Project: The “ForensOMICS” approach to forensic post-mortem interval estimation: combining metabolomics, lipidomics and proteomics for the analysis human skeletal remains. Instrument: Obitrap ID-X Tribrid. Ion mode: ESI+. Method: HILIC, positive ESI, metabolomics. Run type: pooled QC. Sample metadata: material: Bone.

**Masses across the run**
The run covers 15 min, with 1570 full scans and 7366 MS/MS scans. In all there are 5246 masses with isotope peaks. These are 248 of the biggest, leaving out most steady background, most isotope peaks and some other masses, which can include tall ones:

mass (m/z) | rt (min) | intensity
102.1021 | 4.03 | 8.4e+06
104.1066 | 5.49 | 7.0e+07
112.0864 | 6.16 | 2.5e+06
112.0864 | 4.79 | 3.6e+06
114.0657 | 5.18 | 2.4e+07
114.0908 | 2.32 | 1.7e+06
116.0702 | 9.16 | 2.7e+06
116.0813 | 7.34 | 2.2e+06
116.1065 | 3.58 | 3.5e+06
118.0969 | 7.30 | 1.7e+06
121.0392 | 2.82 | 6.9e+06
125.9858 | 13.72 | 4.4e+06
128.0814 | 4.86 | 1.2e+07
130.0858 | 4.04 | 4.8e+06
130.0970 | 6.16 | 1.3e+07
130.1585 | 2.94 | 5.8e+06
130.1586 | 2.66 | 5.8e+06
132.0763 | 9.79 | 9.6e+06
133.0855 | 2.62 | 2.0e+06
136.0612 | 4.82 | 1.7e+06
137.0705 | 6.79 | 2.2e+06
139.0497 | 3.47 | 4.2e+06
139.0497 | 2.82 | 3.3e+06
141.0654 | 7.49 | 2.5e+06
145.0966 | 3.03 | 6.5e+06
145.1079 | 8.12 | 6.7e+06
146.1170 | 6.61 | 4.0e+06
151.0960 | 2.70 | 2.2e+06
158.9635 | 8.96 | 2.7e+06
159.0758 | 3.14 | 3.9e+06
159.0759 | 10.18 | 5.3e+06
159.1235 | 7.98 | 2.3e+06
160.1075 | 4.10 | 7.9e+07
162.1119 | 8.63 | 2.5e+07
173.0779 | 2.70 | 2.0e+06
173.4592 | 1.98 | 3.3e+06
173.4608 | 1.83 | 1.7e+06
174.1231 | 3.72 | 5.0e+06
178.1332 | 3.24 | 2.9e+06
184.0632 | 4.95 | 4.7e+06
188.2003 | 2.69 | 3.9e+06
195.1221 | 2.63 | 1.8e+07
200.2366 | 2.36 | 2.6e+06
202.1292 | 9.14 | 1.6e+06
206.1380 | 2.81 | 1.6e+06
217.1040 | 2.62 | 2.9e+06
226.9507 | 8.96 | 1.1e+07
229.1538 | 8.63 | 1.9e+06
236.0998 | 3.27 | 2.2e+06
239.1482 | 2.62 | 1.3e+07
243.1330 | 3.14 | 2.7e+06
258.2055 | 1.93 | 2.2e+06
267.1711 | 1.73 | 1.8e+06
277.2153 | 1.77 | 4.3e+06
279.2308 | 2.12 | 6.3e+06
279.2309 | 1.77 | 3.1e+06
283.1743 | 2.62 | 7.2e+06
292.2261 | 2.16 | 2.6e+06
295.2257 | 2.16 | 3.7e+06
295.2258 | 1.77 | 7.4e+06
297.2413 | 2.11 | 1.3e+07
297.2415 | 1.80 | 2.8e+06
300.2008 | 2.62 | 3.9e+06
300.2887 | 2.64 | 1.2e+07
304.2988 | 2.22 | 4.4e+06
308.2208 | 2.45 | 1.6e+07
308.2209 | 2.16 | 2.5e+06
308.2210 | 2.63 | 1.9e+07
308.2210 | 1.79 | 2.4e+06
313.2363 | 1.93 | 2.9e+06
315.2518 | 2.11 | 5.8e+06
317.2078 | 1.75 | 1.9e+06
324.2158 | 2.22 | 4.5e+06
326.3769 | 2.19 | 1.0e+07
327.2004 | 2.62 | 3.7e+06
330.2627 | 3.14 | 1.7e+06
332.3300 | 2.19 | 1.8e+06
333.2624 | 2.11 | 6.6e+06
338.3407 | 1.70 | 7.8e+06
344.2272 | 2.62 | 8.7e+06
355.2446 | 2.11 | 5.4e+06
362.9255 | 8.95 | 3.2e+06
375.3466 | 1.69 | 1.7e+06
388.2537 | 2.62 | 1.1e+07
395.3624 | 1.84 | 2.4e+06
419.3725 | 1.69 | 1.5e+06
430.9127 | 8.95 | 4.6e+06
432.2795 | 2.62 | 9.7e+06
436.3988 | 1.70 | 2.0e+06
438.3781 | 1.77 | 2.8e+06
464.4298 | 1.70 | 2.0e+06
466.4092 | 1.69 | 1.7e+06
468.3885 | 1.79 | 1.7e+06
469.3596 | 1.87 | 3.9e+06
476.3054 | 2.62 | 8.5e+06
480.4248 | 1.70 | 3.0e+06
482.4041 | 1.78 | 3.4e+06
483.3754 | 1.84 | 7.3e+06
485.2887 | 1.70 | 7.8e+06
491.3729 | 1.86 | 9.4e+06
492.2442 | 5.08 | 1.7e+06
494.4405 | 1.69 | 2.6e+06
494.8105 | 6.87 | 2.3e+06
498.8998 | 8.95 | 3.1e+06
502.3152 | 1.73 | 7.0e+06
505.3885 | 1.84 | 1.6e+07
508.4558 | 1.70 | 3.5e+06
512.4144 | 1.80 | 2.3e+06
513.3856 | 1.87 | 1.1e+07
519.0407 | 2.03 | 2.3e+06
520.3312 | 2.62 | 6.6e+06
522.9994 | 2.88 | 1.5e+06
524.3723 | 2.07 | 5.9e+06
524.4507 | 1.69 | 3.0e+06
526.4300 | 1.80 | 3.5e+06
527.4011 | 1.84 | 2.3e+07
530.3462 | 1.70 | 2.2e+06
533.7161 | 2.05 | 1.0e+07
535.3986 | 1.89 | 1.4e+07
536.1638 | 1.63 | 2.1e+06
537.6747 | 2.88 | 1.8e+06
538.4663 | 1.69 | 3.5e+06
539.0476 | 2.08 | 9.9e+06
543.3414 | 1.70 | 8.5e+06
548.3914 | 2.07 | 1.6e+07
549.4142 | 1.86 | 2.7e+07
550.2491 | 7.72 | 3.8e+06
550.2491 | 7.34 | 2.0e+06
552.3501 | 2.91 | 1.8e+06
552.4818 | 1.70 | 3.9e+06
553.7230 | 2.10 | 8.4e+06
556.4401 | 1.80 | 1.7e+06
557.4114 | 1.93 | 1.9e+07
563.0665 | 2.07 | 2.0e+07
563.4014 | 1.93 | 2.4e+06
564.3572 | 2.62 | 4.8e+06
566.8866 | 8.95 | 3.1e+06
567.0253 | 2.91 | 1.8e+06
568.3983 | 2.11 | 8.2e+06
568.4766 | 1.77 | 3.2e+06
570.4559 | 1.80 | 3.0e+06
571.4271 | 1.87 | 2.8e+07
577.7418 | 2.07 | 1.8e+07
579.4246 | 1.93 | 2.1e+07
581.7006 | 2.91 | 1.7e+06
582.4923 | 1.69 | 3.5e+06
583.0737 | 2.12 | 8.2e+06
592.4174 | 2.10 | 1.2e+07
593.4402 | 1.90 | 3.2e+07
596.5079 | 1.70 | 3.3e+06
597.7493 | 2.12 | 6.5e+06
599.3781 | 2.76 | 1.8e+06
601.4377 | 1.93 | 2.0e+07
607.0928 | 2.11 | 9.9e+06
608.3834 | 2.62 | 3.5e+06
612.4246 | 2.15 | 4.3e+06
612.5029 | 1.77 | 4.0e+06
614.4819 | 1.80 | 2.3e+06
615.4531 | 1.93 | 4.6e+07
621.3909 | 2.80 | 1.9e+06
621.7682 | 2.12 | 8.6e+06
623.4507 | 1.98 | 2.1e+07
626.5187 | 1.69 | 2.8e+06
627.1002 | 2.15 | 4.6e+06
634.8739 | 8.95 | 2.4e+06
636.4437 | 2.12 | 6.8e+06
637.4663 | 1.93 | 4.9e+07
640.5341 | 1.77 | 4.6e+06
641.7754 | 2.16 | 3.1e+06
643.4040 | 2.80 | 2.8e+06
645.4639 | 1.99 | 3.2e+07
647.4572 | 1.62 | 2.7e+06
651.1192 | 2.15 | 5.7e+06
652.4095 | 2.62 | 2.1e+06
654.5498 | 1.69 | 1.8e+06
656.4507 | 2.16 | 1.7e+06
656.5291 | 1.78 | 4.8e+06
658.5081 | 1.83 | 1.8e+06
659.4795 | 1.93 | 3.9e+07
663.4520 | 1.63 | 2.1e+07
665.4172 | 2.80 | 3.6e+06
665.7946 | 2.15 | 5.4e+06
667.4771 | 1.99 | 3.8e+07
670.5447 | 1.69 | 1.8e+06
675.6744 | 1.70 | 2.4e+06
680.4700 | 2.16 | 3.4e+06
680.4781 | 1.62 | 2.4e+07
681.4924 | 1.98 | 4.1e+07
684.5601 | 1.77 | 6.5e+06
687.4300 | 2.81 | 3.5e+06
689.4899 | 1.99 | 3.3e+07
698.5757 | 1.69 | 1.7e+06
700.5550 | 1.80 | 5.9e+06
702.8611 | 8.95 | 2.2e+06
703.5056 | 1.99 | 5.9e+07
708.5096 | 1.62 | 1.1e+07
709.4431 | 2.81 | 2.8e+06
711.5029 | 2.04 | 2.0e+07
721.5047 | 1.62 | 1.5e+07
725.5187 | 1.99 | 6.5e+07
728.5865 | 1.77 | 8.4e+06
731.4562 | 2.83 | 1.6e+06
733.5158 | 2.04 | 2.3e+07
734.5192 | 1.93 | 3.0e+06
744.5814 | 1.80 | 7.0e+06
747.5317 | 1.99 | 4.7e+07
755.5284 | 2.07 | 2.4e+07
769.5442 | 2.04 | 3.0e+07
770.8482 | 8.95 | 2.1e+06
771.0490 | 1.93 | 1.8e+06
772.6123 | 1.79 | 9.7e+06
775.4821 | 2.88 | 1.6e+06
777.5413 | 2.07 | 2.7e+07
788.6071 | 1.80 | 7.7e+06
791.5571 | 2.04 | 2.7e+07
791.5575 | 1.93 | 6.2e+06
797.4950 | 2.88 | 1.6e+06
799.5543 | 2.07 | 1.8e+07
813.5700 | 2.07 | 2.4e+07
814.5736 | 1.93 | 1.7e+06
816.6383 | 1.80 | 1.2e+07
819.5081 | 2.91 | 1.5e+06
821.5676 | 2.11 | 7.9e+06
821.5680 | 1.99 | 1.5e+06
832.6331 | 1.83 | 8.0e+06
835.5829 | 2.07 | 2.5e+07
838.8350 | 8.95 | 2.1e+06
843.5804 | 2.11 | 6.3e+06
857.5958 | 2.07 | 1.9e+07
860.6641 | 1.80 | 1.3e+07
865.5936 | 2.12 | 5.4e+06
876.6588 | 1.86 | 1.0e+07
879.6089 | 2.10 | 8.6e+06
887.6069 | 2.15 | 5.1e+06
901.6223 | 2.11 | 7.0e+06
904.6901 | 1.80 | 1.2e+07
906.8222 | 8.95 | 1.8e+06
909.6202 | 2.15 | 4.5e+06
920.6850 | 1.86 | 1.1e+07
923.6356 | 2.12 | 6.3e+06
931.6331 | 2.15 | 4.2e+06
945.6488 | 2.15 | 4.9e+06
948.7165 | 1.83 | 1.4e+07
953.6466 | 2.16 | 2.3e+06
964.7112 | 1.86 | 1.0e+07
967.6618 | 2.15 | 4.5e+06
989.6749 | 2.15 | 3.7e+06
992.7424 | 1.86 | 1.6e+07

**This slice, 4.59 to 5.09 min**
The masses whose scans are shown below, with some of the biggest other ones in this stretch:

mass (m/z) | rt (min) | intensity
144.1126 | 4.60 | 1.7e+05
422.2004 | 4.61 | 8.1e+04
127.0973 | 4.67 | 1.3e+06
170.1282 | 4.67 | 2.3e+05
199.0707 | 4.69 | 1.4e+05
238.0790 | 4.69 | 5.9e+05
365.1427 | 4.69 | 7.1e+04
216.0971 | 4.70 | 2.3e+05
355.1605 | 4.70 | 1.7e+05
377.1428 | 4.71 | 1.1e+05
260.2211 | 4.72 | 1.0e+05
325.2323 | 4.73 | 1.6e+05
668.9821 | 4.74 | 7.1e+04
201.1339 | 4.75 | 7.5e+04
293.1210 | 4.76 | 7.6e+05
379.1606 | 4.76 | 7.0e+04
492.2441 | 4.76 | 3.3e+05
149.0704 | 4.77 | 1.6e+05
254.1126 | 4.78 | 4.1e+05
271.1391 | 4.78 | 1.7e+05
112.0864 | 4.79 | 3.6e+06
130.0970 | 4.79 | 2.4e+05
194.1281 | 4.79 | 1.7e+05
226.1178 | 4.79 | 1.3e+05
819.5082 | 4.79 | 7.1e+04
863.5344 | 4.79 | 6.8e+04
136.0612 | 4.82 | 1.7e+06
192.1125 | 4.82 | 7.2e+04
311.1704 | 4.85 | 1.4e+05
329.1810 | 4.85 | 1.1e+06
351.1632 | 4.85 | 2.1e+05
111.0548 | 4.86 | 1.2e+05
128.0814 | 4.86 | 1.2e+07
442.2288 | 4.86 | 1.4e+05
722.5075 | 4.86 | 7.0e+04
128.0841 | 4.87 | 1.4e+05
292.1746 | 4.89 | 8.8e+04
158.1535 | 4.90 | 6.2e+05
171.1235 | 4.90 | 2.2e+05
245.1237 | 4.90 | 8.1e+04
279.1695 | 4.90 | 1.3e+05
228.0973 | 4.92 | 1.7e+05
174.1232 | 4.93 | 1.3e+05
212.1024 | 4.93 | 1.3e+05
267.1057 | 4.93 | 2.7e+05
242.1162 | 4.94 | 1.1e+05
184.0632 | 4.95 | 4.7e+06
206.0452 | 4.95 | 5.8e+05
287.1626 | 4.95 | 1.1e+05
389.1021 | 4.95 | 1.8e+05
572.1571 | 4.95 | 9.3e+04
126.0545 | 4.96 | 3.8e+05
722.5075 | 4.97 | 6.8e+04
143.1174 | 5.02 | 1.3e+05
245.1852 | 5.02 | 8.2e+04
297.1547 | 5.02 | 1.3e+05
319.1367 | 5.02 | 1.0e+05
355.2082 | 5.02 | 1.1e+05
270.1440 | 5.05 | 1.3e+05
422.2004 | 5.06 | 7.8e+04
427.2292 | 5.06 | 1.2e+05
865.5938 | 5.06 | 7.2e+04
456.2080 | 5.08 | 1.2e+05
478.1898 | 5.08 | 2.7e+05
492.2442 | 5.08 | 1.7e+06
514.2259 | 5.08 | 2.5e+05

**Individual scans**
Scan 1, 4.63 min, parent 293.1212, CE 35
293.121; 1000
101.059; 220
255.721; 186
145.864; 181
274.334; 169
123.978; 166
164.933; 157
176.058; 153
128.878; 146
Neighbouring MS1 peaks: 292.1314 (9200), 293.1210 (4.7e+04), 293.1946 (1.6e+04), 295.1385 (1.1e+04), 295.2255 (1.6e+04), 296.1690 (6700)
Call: Best ion formula, uncertain: C11H18N4NaO4+. A better scan would help confirm this.

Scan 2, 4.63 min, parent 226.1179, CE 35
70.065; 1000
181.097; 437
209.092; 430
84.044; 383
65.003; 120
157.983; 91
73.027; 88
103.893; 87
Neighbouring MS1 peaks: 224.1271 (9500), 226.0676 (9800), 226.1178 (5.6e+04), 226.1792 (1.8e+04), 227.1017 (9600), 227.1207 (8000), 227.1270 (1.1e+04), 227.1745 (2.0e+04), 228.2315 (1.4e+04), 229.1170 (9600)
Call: Likely formula C10H15N3O3 ([M+H]+, ion C10H16N3O3+). Estimated probability 0.86. Class: Carboxylic acids and derivatives.
Peak formulas, by exact mass:
  209.092 C10H13N2O3+ loss of NH3
  181.097 C9H13N2O2+ loss of CH3NO
  84.044 C4H6NO+
  73.027 C3H5O2+
  70.065 C4H8N+
Candidates for C10H15N3O3 [M+H]+, with the chance of each:
  NC(=O)CCC1NC(=O)C2CCCN2C1=O (in silico) 20%
  NC(=O)C1CCC(=O)N2CCCC2C(=O)N1 4%
  NC(=O)C1CCCN1C(=O)C1CCC(=O)N1 3%
  not listed 73%

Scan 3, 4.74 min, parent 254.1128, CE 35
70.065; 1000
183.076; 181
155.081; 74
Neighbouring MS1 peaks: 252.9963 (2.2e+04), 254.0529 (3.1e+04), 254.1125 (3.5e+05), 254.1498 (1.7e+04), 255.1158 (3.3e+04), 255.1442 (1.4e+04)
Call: Composition C11H16N3O4+; not identified further. Estimated probability 0.99. Class: Carboxylic acids and derivatives.
Peak formulas, by exact mass:
  183.076 C8H11N2O3+ loss of C3H5NO
  155.081 C7H11N2O2+ loss of C4H5NO2
  70.065 C4H8N+

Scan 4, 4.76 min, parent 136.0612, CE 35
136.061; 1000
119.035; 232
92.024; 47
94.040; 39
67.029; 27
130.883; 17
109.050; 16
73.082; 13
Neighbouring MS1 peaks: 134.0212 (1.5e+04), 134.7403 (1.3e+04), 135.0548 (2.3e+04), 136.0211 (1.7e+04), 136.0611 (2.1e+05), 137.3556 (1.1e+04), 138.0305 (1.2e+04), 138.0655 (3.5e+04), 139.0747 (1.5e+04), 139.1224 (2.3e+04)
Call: Level 2: Adenine | C5H5N5 | [M+H]+ | Nc1ncnc2[nH]cnc12. Class: Imidazopyrimidines.
Peak formulas, by exact mass:
  136.061 precursor
  119.035 C5H3N4+ loss of NH3
  109.050 C4H5N4+ loss of HCN
  94.040 C4H4N3+ loss of CH2N2
  92.024 C4H2N3+ loss of CH4N2
  67.029 C3H3N2+ loss of C2H3N3

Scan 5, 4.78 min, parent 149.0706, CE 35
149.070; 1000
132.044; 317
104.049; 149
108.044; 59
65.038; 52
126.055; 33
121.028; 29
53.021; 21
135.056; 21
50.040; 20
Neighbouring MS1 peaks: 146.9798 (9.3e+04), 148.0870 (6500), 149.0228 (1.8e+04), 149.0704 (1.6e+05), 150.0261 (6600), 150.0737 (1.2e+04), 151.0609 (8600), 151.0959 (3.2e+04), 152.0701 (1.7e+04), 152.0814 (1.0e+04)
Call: Composition C8H9N2O+; not identified further. Estimated probability 1.00.
Peak formulas, by exact mass:
  149.070 precursor
  132.044 C8H6NO+ loss of NH3
  108.044 C6H6NO+ loss of C2H3N
  104.049 C7H6N+ loss of CH3NO
  65.038 C5H5+ loss of C3H4N2O

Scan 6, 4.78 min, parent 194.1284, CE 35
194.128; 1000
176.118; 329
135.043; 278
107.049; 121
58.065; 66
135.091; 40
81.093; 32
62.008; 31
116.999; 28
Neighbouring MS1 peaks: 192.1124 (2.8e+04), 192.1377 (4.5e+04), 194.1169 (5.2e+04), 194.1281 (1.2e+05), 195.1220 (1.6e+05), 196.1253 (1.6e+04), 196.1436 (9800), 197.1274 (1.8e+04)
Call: Composition C10H16N3O+; not identified further. Estimated probability 0.98.
Peak formulas, by exact mass:
  194.128 precursor
  176.118 C10H14N3+ loss of H2O
  135.091 C8H11N2+ loss of C2H5NO
  107.049 C7H7O+ loss of C3H9N3
  58.065 C3H8N+

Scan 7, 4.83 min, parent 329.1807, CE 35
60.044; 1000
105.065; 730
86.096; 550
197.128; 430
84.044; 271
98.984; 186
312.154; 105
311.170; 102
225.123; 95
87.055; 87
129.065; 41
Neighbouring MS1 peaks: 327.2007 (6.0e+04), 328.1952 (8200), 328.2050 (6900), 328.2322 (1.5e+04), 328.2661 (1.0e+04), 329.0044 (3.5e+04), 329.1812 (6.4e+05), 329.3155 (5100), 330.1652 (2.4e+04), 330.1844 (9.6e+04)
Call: Likely formula C14H24N4O5 ([M+H]+, ion C14H25N4O5+). Estimated probability 0.96.
Peak formulas, by exact mass:
  312.154 C14H22N3O5+ loss of NH3
  311.170 C14H23N4O4+ loss of H2O
  225.123 C11H17N2O3+
  197.128 C10H17N2O2+
  129.065 C5H9N2O2+
  105.065 C3H9N2O2+
  87.055 C3H7N2O+
  86.096 C5H12N+
  84.044 C4H6NO+
  60.044 C2H6NO+
Candidates for C14H24N4O5 [M+H]+, with the chance of each:
  CC(C)CC(NC(=O)C1CCC(=O)N1)C(=O)NC(CO)C(N)=O (in silico) 15%
  not listed 85%

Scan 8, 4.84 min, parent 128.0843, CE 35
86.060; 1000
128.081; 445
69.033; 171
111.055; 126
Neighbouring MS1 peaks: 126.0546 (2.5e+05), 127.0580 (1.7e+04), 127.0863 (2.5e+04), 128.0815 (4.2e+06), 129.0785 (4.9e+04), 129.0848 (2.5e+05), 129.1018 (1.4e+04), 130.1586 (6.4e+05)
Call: Likely formula C5H9N3O ([M+H]+, ion C5H10N3O+). Estimated probability 0.90.
Peak formulas, by exact mass:
  128.081 precursor
  111.055 C5H7N2O+ loss of NH3
  86.060 C4H8NO+ loss of CH2N2
  69.033 C4H5O+ loss of CH5N3
Candidates for C5H11N3O2 [M+H-H2O]+, with the chance of each:
  4-guanidinobutanoic acid, NC(N)=NCCCC(=O)O 11%
  not listed 89%

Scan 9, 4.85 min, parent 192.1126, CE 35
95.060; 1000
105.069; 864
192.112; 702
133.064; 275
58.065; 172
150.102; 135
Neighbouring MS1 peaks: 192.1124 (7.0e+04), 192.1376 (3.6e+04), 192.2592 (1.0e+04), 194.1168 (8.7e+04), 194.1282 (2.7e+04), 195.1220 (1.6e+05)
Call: Composition C10H14N3O+; not identified further. Estimated probability 0.99.
Peak formulas, by exact mass:
  192.112 precursor
  150.102 C8H12N3+ loss of C2H2O
  133.064 C9H9O+ loss of CH5N3
  105.069 C8H9+ loss of C2H5N3O
  95.060 C5H7N2+ loss of C5H7NO
  58.065 C3H8N+

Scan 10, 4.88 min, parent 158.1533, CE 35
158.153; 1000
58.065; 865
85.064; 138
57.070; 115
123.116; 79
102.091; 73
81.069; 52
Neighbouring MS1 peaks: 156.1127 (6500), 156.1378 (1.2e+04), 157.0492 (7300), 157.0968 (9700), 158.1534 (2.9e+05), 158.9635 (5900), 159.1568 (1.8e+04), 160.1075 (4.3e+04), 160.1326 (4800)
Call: [M+H]+ of C9H19NO, probably 2,2,6,6-Tetramethyl-4-piperidinol, CC1(C)CC(O)CC(C)(C)N1. Estimated probability 0.76.
Peak formulas, by exact mass:
  158.153 precursor
  123.116 C9H15+ loss of H2O + NH3
  102.091 C5H12NO+ loss of C4H8
  85.064 C5H9O+ loss of C4H11N
  81.069 C6H9+
  58.065 C3H8N+
  57.070 C4H9+
Candidates for C9H19NO [M+H]+, with the chance of each:
  2,2,6,6-Tetramethyl-4-piperidinol, CC1(C)CC(O)CC(C)(C)N1 76%
  not listed 24%

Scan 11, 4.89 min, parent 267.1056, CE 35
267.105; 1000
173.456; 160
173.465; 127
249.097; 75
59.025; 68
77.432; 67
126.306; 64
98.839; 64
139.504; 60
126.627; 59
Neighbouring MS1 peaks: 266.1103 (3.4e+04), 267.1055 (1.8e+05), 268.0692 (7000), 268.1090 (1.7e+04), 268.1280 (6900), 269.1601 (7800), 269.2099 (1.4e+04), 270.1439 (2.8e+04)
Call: Best ion formula, uncertain: C9H16N4NaO4+. This ion alone may not settle the call.

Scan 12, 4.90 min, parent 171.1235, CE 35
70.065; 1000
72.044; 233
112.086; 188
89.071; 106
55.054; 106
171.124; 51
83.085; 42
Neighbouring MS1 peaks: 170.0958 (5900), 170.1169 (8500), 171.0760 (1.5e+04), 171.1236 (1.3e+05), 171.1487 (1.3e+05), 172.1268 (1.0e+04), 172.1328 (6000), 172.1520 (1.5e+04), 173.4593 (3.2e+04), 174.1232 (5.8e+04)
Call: Likely formula C7H14N4O ([M+H]+, ion C7H15N4O+). Estimated probability 0.76. The spectrum may be mixed.
Peak formulas, by exact mass:
  171.124 precursor
  112.086 C5H10N3+ loss of C2H5NO
  89.071 C3H9N2O+ loss of C4H6N2
  72.044 C3H6NO+ loss of C4H9N3
  70.065 C4H8N+
  55.054 C4H7+
Candidates for C7H14N4O [M+H]+, with the chance of each:
  CC(=O)NC1CCCN1C(=N)N (in silico) 14%
  CC(=O)NCCC1CN=C(N)N1 6%
  CNC(=O)C1CCCN1C(=N)N (in silico) 3%
  N=C(N)N1CCCC1CC(N)=O (in silico) 3%
  not listed 74%

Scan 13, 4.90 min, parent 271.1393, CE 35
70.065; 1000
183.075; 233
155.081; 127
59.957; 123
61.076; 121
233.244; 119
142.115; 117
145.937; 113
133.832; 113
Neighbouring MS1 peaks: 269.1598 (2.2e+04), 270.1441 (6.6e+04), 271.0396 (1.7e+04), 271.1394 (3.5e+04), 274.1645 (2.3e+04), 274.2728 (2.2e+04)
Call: Likely formula C11H18N4O4 ([M+H]+, ion C11H19N4O4+). Estimated probability 0.93. Class: Carboxylic acids and derivatives.
Peak formulas, by exact mass:
  183.075 C8H11N2O3+ loss of C3H8N2O
  155.081 C7H11N2O2+
  70.065 C4H8N+
  61.076 C2H9N2+
Candidates for C11H18N4O4 [M+H]+, with the chance of each:
  CC(NC(=O)C1CCCN1C(=O)CNC=O)C(N)=O (in silico) 11%
  CC(NC(=O)CNC(=O)C1CCCN1C=O)C(N)=O (in silico) 8%
  not listed 81%

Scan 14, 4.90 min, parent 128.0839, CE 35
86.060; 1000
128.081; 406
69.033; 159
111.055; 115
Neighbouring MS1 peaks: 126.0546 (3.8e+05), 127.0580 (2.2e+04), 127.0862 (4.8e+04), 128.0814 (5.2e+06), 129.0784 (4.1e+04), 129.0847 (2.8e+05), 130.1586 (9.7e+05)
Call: Likely formula C5H9N3O ([M+H]+, ion C5H10N3O+). Estimated probability 0.90.
Peak formulas, by exact mass:
  128.081 precursor
  111.055 C5H7N2O+ loss of NH3
  86.060 C4H8NO+ loss of CH2N2
  69.033 C4H5O+ loss of CH5N3
Candidates for C5H11N3O2 [M+H-H2O]+, with the chance of each:
  4-guanidinobutanoic acid, NC(N)=NCCCC(=O)O 11%
  not listed 89%

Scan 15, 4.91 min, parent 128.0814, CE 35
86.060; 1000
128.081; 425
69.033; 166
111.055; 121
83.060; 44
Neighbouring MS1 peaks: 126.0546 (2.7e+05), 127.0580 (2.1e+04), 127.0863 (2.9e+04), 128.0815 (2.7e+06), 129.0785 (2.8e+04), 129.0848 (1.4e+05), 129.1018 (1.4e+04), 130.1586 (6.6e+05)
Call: Composition C5H10N3O+; not identified further. Estimated probability 1.00.
Peak formulas, by exact mass:
  128.081 precursor
  111.055 C5H7N2O+ loss of NH3
  86.060 C4H8NO+ loss of CH2N2
  83.060 C4H7N2+ loss of CH3NO
  69.033 C4H5O+ loss of CH5N3

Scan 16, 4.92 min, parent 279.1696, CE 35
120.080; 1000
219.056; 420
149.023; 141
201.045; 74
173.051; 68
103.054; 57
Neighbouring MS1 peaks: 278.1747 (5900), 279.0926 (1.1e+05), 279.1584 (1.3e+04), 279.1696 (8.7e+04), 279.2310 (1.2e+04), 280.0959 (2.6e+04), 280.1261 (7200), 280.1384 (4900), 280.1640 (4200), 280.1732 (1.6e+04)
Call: Best ion formula, uncertain: C15H23N2O3+. Estimated probability 0.66. The spectrum may be mixed.
Peak formulas, by exact mass:
  149.023 C8H5O3+
  120.080 C8H10N+
  103.054 C8H7+

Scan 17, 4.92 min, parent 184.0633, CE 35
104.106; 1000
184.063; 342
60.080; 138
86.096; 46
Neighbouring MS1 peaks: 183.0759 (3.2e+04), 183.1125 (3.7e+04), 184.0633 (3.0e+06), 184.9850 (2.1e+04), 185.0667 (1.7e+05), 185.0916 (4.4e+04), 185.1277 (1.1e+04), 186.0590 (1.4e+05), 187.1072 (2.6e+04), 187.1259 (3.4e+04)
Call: [M+H]+ of C5H13NO4S, probably choline sulfate, C[N+](C)(C)CCOS(=O)(=O)[O-]. Estimated probability 0.82. Class: Organic sulfuric acids and derivatives.
Peak formulas, by exact mass:
  184.063 precursor
  104.106 C5H14NO+ choline
  86.096 C5H12N+ loss of H2O4S
  60.080 C3H10N+ protonated trimethylamine
Candidates for C5H13NO4S [M+H]+, with the chance of each:
  choline sulfate, C[N+](C)(C)CCOS(=O)(=O)[O-] 82%
  not listed 18%

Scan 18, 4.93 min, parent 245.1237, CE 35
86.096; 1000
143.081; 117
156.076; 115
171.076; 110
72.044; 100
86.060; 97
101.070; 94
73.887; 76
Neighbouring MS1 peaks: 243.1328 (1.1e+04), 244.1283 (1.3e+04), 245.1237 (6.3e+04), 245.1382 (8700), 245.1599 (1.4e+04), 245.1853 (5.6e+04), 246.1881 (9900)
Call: Likely formula C9H16N4O4 ([M+H]+, ion C9H17N4O4+). Estimated probability 0.77. The spectrum may be mixed.
Peak formulas, by exact mass:
  171.076 C7H11N2O3+ loss of C2H6N2O
  156.076 C6H10N3O2+ loss of C3H7NO2
  143.081 C6H11N2O2+
  101.070 C4H9N2O+
  86.096 C5H12N+
  86.060 C4H8NO+
  72.044 C3H6NO+

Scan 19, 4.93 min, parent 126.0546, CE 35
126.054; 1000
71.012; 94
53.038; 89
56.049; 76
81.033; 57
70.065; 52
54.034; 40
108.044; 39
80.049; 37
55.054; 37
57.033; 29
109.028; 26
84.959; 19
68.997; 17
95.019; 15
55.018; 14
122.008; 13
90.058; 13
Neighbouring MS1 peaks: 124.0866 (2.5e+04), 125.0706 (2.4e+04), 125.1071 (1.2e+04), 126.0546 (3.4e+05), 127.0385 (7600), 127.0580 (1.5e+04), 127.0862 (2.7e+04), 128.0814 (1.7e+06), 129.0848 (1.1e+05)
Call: Composition C6H8NO2+; not identified further. Estimated probability 1.00.
Peak formulas, by exact mass:
  126.054 precursor
  109.028 C6H5O2+ loss of NH3
  108.044 C6H6NO+ loss of H2O
  81.033 C5H5O+ loss of CH3NO
  80.049 C5H6N+ loss of CH2O2
  71.012 C3H3O2+ loss of C3H5N
  70.065 C4H8N+ loss of C2O2
  68.997 C3HO2+ loss of C3H7N
  57.033 C3H5O+ loss of C3H3NO
  56.049 C3H6N+ loss of C3H2O2
  55.054 C4H7+ loss of C2HNO2
  55.018 C3H3O+ loss of C3H5NO
  54.034 C3H4N+ loss of C3H4O2
  53.038 C4H5+ loss of C2H3NO2

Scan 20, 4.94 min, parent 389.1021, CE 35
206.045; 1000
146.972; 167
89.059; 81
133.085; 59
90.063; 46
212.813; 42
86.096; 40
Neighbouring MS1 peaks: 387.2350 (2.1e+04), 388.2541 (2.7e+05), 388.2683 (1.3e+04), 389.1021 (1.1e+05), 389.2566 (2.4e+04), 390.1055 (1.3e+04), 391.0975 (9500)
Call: Appears at about the same time as scan 17, and the two masses fit one molecule, C5H13NO4S, as [M+H]+ there and [2M+Na]+ here. [2M+Na]+ of C5H13NO4S; best candidate, uncertain: choline sulfate, C[N+](C)(C)CCOS(=O)(=O)[O-]. Estimated probability 0.65. Class: Organic sulfuric acids and derivatives. This ion alone may not settle the call.
Peak formulas, by exact mass:
  206.045 C5H13NNaO4S+
  133.085 C6H13O3+
  89.059 C4H9O2+
  86.096 C5H12N+

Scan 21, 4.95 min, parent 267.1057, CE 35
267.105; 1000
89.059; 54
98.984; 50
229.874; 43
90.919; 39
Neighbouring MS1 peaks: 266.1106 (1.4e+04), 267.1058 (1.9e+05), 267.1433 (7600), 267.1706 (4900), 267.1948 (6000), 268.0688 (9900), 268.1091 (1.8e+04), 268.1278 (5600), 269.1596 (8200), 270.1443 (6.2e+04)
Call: Comes out with scan 18, and together they fit one molecule, C9H16N4O4, as [M+H]+ there and [M+Na]+ here. The ion is then C9H16N4NaO4+.
Peak formulas, by exact mass:
  267.105 precursor
  89.059 C4H9O2+

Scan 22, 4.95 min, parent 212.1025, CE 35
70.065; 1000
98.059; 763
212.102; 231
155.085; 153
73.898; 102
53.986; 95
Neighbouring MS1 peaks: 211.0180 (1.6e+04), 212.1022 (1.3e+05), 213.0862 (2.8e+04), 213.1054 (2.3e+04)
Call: Composition C9H14N3O3+; not identified further. Estimated probability 0.97.
Peak formulas, by exact mass:
  212.102 precursor
  98.059 C5H8NO+
  70.065 C4H8N+
Candidates for C9H13N3O3 [M+H]+, with the chance of each:
  O=C1CNC(=O)C2CCCN2C(=O)CN1 (in silico) 10%
  not listed 90%

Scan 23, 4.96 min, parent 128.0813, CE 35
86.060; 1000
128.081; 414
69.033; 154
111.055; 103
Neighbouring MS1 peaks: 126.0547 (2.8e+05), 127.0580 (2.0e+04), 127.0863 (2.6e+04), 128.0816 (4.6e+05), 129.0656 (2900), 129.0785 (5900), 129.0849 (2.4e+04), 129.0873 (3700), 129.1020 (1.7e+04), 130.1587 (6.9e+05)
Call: Composition C5H10N3O+; not identified further. Estimated probability 1.00.
Peak formulas, by exact mass:
  128.081 precursor
  111.055 C5H7N2O+ loss of NH3
  86.060 C4H8NO+ loss of CH2N2
  69.033 C4H5O+ loss of CH5N3
Candidates, with the chance of each:
  4-guanidinobutanoic acid, NC(N)=NCCCC(=O)O as [M+H-H2O]+ 7%
  NC1=NCCCC(=O)N1 as [M+H]+ (in silico) 4%
  not listed 89%

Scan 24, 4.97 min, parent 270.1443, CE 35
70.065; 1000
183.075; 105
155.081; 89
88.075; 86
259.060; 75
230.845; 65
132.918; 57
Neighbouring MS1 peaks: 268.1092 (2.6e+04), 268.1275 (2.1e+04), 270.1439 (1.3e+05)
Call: Likely formula C12H19N3O4 ([M+H]+, ion C12H20N3O4+). Estimated probability 0.98. Class: Carboxylic acids and derivatives.
Peak formulas, by exact mass:
  183.075 C8H11N2O3+ loss of C4H9NO
  155.081 C7H11N2O2+
  88.075 C4H10NO+
  70.065 C4H8N+

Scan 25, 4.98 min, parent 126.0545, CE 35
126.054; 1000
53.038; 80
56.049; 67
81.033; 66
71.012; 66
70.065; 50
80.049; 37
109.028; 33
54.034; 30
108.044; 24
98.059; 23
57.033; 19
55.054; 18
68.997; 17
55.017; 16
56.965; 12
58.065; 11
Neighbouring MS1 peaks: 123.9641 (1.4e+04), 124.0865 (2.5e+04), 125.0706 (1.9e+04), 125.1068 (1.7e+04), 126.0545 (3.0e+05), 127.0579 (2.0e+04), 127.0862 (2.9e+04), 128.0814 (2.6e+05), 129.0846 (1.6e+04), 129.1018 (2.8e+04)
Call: Composition C6H8NO2+; not identified further. Estimated probability 1.00.
Peak formulas, by exact mass:
  126.054 precursor
  109.028 C6H5O2+ loss of NH3
  108.044 C6H6NO+ loss of H2O
  98.059 C5H8NO+ loss of CO
  81.033 C5H5O+ loss of CH3NO
  80.049 C5H6N+ loss of CH2O2
  71.012 C3H3O2+ loss of C3H5N
  70.065 C4H8N+ loss of C2O2
  68.997 C3HO2+ loss of C3H7N
  57.033 C3H5O+ loss of C3H3NO
  56.049 C3H6N+ loss of C3H2O2
  55.054 C4H7+ loss of C2HNO2
  55.017 C3H3O+ loss of C3H5NO
  54.034 C3H4N+ loss of C3H4O2
  53.038 C4H5+ loss of C2H3NO2

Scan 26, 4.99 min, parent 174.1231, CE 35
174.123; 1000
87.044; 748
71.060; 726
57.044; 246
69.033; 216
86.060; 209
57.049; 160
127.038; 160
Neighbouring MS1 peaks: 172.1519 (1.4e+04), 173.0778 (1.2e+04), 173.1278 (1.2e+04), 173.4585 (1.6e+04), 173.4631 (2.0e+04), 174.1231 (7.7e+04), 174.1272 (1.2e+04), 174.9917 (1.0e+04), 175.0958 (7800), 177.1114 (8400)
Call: Likely formula C7H15N3O2 ([M+H]+, ion C7H16N3O2+). Estimated probability 0.91. Class: Carboxylic acids and derivatives.
Peak formulas, by exact mass:
  174.123 precursor
  87.044 C4H7O2+ loss of C3H9N3
  86.060 C4H8NO+ loss of C3H8N2O
  71.060 C3H7N2+
  69.033 C4H5O+
  57.044 C2H5N2+
Candidates for C7H15N3O2 [M+H]+, with the chance of each:
  CN=C(NC)NCCCC(=O)O (in silico) 21%
  not listed 79%

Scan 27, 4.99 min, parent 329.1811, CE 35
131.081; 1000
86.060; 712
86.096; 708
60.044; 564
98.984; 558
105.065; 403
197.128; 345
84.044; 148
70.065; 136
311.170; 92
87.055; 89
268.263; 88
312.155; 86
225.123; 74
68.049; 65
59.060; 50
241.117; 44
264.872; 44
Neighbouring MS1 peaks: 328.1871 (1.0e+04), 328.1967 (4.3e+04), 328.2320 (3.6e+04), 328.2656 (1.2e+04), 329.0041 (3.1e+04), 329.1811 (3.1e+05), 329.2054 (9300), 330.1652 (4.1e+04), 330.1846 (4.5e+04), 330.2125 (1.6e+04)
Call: Likely formula C14H24N4O5 ([M+H]+, ion C14H25N4O5+). Estimated probability 0.86.
Peak formulas, by exact mass:
  311.170 C14H23N4O4+ loss of H2O
  241.117 C11H17N2O4+ loss of C3H8N2O
  225.123 C11H17N2O3+
  197.128 C10H17N2O2+
  131.081 C5H11N2O2+
  105.065 C3H9N2O2+
  87.055 C3H7N2O+
  86.096 C5H12N+
  86.060 C4H8NO+
  84.044 C4H6NO+
  70.065 C4H8N+
  68.049 C4H6N+
  60.044 C2H6NO+
  59.060 C2H7N2+

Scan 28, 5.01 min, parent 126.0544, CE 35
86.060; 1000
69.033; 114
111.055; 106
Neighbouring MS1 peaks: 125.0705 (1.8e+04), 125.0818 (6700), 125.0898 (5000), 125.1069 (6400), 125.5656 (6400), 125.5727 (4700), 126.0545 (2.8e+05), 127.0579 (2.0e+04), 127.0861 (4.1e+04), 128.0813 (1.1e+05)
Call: Composition C6H8NO2+; not identified further. Estimated probability 0.99.
Peak formulas, by exact mass:
  69.033 C4H5O+ loss of C2H3NO
Candidates for C6H7NO2 [M+H]+, with the chance of each:
  1-(2-oxoethenyl)pyrrolidin-2-one, O=C=CN1CCCC1=O 11%
  not listed 89%

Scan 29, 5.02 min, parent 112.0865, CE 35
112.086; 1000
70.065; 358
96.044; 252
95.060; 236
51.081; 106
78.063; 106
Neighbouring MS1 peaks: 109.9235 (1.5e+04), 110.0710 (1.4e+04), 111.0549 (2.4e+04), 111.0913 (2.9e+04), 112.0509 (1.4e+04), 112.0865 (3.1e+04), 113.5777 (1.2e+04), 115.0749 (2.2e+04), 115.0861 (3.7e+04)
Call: Composition C5H10N3+; not identified further. Possibly formed in the source. Estimated probability 1.00.
Peak formulas, by exact mass:
  112.086 precursor
  95.060 C5H7N2+ loss of NH3
  70.065 C4H8N+ loss of CH2N2

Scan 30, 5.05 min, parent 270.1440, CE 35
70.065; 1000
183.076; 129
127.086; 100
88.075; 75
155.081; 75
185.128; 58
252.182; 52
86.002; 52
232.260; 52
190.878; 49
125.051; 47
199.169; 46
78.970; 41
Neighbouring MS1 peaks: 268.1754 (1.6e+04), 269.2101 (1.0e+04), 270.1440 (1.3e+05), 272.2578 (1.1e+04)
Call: Likely formula C12H19N3O4 ([M+H]+, ion C12H20N3O4+). Estimated probability 0.98. Class: Carboxylic acids and derivatives.
Peak formulas, by exact mass:
  185.128 C9H17N2O2+ loss of C3H3NO2
  183.076 C8H11N2O3+ loss of C4H9NO
  155.081 C7H11N2O2+
  127.086 C6H11N2O+
  88.075 C4H10NO+
  70.065 C4H8N+

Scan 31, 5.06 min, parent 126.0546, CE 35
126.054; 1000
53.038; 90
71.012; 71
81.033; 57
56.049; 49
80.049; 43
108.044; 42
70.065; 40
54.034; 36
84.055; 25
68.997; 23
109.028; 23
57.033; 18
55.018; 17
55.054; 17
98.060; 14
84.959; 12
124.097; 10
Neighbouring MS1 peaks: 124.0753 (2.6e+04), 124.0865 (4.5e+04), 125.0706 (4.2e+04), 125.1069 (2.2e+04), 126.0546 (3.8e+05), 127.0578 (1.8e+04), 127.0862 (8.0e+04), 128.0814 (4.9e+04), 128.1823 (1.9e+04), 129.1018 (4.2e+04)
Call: Composition C6H8NO2+; not identified further. Estimated probability 1.00.
Peak formulas, by exact mass:
  126.054 precursor
  109.028 C6H5O2+ loss of NH3
  108.044 C6H6NO+ loss of H2O
  98.060 C5H8NO+ loss of CO
  81.033 C5H5O+ loss of CH3NO
  80.049 C5H6N+ loss of CH2O2
  71.012 C3H3O2+ loss of C3H5N
  70.065 C4H8N+ loss of C2O2
  68.997 C3HO2+ loss of C3H7N
  57.033 C3H5O+ loss of C3H3NO
  56.049 C3H6N+ loss of C3H2O2
  55.054 C4H7+ loss of C2HNO2
  55.018 C3H3O+ loss of C3H5NO
  54.034 C3H4N+ loss of C3H4O2
  53.038 C4H5+ loss of C2H3NO2

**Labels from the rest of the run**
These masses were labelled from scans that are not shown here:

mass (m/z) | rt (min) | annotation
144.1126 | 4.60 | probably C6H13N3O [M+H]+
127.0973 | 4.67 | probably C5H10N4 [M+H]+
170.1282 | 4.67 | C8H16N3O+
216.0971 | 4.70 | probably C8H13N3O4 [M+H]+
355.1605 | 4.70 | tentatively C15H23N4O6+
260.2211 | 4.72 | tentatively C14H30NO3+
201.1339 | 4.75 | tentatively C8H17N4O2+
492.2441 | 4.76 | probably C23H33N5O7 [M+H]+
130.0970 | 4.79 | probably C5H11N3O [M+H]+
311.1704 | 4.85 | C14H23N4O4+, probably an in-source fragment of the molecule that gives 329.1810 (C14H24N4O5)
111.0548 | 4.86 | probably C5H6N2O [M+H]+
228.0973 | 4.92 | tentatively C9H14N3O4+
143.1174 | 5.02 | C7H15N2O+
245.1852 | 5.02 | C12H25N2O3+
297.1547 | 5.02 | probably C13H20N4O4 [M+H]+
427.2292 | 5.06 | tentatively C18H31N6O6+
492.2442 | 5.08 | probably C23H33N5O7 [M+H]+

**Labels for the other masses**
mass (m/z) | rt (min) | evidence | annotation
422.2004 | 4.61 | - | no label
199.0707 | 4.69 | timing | probably [M+H-NH3]+ of the molecule that gives 216.0971 (C8H13N3O4)
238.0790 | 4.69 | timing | probably [M+Na]+ of the molecule that gives 216.0971 (C8H13N3O4)
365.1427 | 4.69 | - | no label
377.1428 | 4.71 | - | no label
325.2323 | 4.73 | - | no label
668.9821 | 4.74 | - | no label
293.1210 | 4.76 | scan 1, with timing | probably [M+Na]+ of the molecule that gives 271.1391 (C11H18N4O4)
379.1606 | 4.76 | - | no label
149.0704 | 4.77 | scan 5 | C8H9N2O+
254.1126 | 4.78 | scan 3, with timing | probably [M+H-NH3]+ of the molecule that gives 271.1391 (C11H18N4O4)
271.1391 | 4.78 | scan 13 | probably C11H18N4O4 [M+H]+
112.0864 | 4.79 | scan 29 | C5H10N3+
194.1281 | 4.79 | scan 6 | C10H16N3O+
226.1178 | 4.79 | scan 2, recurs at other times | probably C10H15N3O3 [M+H]+ (perhaps background, or a peak's tail)
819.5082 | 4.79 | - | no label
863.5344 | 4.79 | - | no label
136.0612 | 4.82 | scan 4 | putatively Adenine, C5H5N5 [M+H]+
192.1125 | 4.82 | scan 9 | C10H14N3O+
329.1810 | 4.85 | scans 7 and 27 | probably C14H24N4O5 [M+H]+
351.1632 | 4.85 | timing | probably [M+Na]+ of the molecule that gives 329.1810 (C14H24N4O5)
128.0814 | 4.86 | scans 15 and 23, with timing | probably [M+NH4]+ of the molecule that gives 111.0548 (C5H6N2O)
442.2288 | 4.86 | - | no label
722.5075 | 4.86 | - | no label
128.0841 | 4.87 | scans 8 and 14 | probably C5H9N3O [M+H]+
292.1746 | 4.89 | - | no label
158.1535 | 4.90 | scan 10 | likely 2,2,6,6-Tetramethyl-4-piperidinol, C9H19NO [M+H]+, usually a lab contaminant
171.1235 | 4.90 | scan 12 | probably C7H14N4O [M+H]+ (the spectrum may be mixed)
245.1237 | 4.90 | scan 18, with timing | probably [M+H]+ of the molecule that gives 267.1057 (C9H16N4O4)
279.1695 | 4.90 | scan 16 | tentatively C15H23N2O3+ (the spectrum may be mixed)
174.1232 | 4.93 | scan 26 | probably C7H15N3O2 [M+H]+
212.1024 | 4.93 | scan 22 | C9H14N3O3+
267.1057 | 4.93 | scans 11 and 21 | probably C9H16N4O4 [M+Na]+
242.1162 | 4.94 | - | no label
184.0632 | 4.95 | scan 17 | likely choline sulfate, C5H13NO4S [M+H]+
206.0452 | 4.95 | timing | probably [M+Na]+ of the molecule that gives 184.0632 (likely choline sulfate)
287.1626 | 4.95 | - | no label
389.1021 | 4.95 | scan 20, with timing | probably [2M+Na]+ of the molecule that gives 184.0632 (likely choline sulfate)
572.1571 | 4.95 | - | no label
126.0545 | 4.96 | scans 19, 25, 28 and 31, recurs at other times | C6H8NO2+ (perhaps background, or a peak's tail)
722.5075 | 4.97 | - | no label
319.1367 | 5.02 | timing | probably [M+Na]+ of the molecule that gives 297.1547 (C13H20N4O4)
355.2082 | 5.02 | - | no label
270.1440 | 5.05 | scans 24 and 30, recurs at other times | probably C12H19N3O4 [M+H]+ (perhaps background, or a peak's tail)
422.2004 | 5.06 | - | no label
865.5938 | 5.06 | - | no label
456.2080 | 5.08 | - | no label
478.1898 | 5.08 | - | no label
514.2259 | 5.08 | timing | probably [M+Na]+ of the molecule that gives 492.2442 (C23H33N5O7)

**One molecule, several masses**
- At 4.70 min, 3 masses probably come from one molecule, C8H13N3O4: 216.0971 [M+H]+, 238.0790 [M+Na]+ and 199.0707 [M+H-NH3]+.
- At 4.78 min, 3 masses probably come from one molecule, C11H18N4O4: 271.1391 [M+H]+, 293.1210 [M+Na]+ and 254.1126 [M+H-NH3]+.
- At 4.85 min, 3 masses probably come from one molecule, C14H24N4O5: 329.1810 [M+H]+, 351.1632 [M+Na]+ and 311.1704 fragment.
- At 4.86 min, 2 masses probably come from one molecule, C5H6N2O: 111.0548 [M+H]+ and 128.0814 [M+NH4]+.
- At 4.93 min, 2 masses probably come from one molecule, C9H16N4O4: 267.1057 [M+Na]+ and 245.1237 [M+H]+.
- At 4.95 min, 3 masses probably come from one molecule, likely choline sulfate (C5H13NO4S): 184.0632 [M+H]+, 206.0452 [M+Na]+ and 389.1021 [2M+Na]+.
- At 5.02 min, 2 masses probably come from one molecule, C13H20N4O4: 297.1547 [M+H]+ and 319.1367 [M+Na]+.
- At 5.08 min, 2 masses probably come from one molecule, C23H33N5O7: 492.2442 [M+H]+ and 514.2259 [M+Na]+.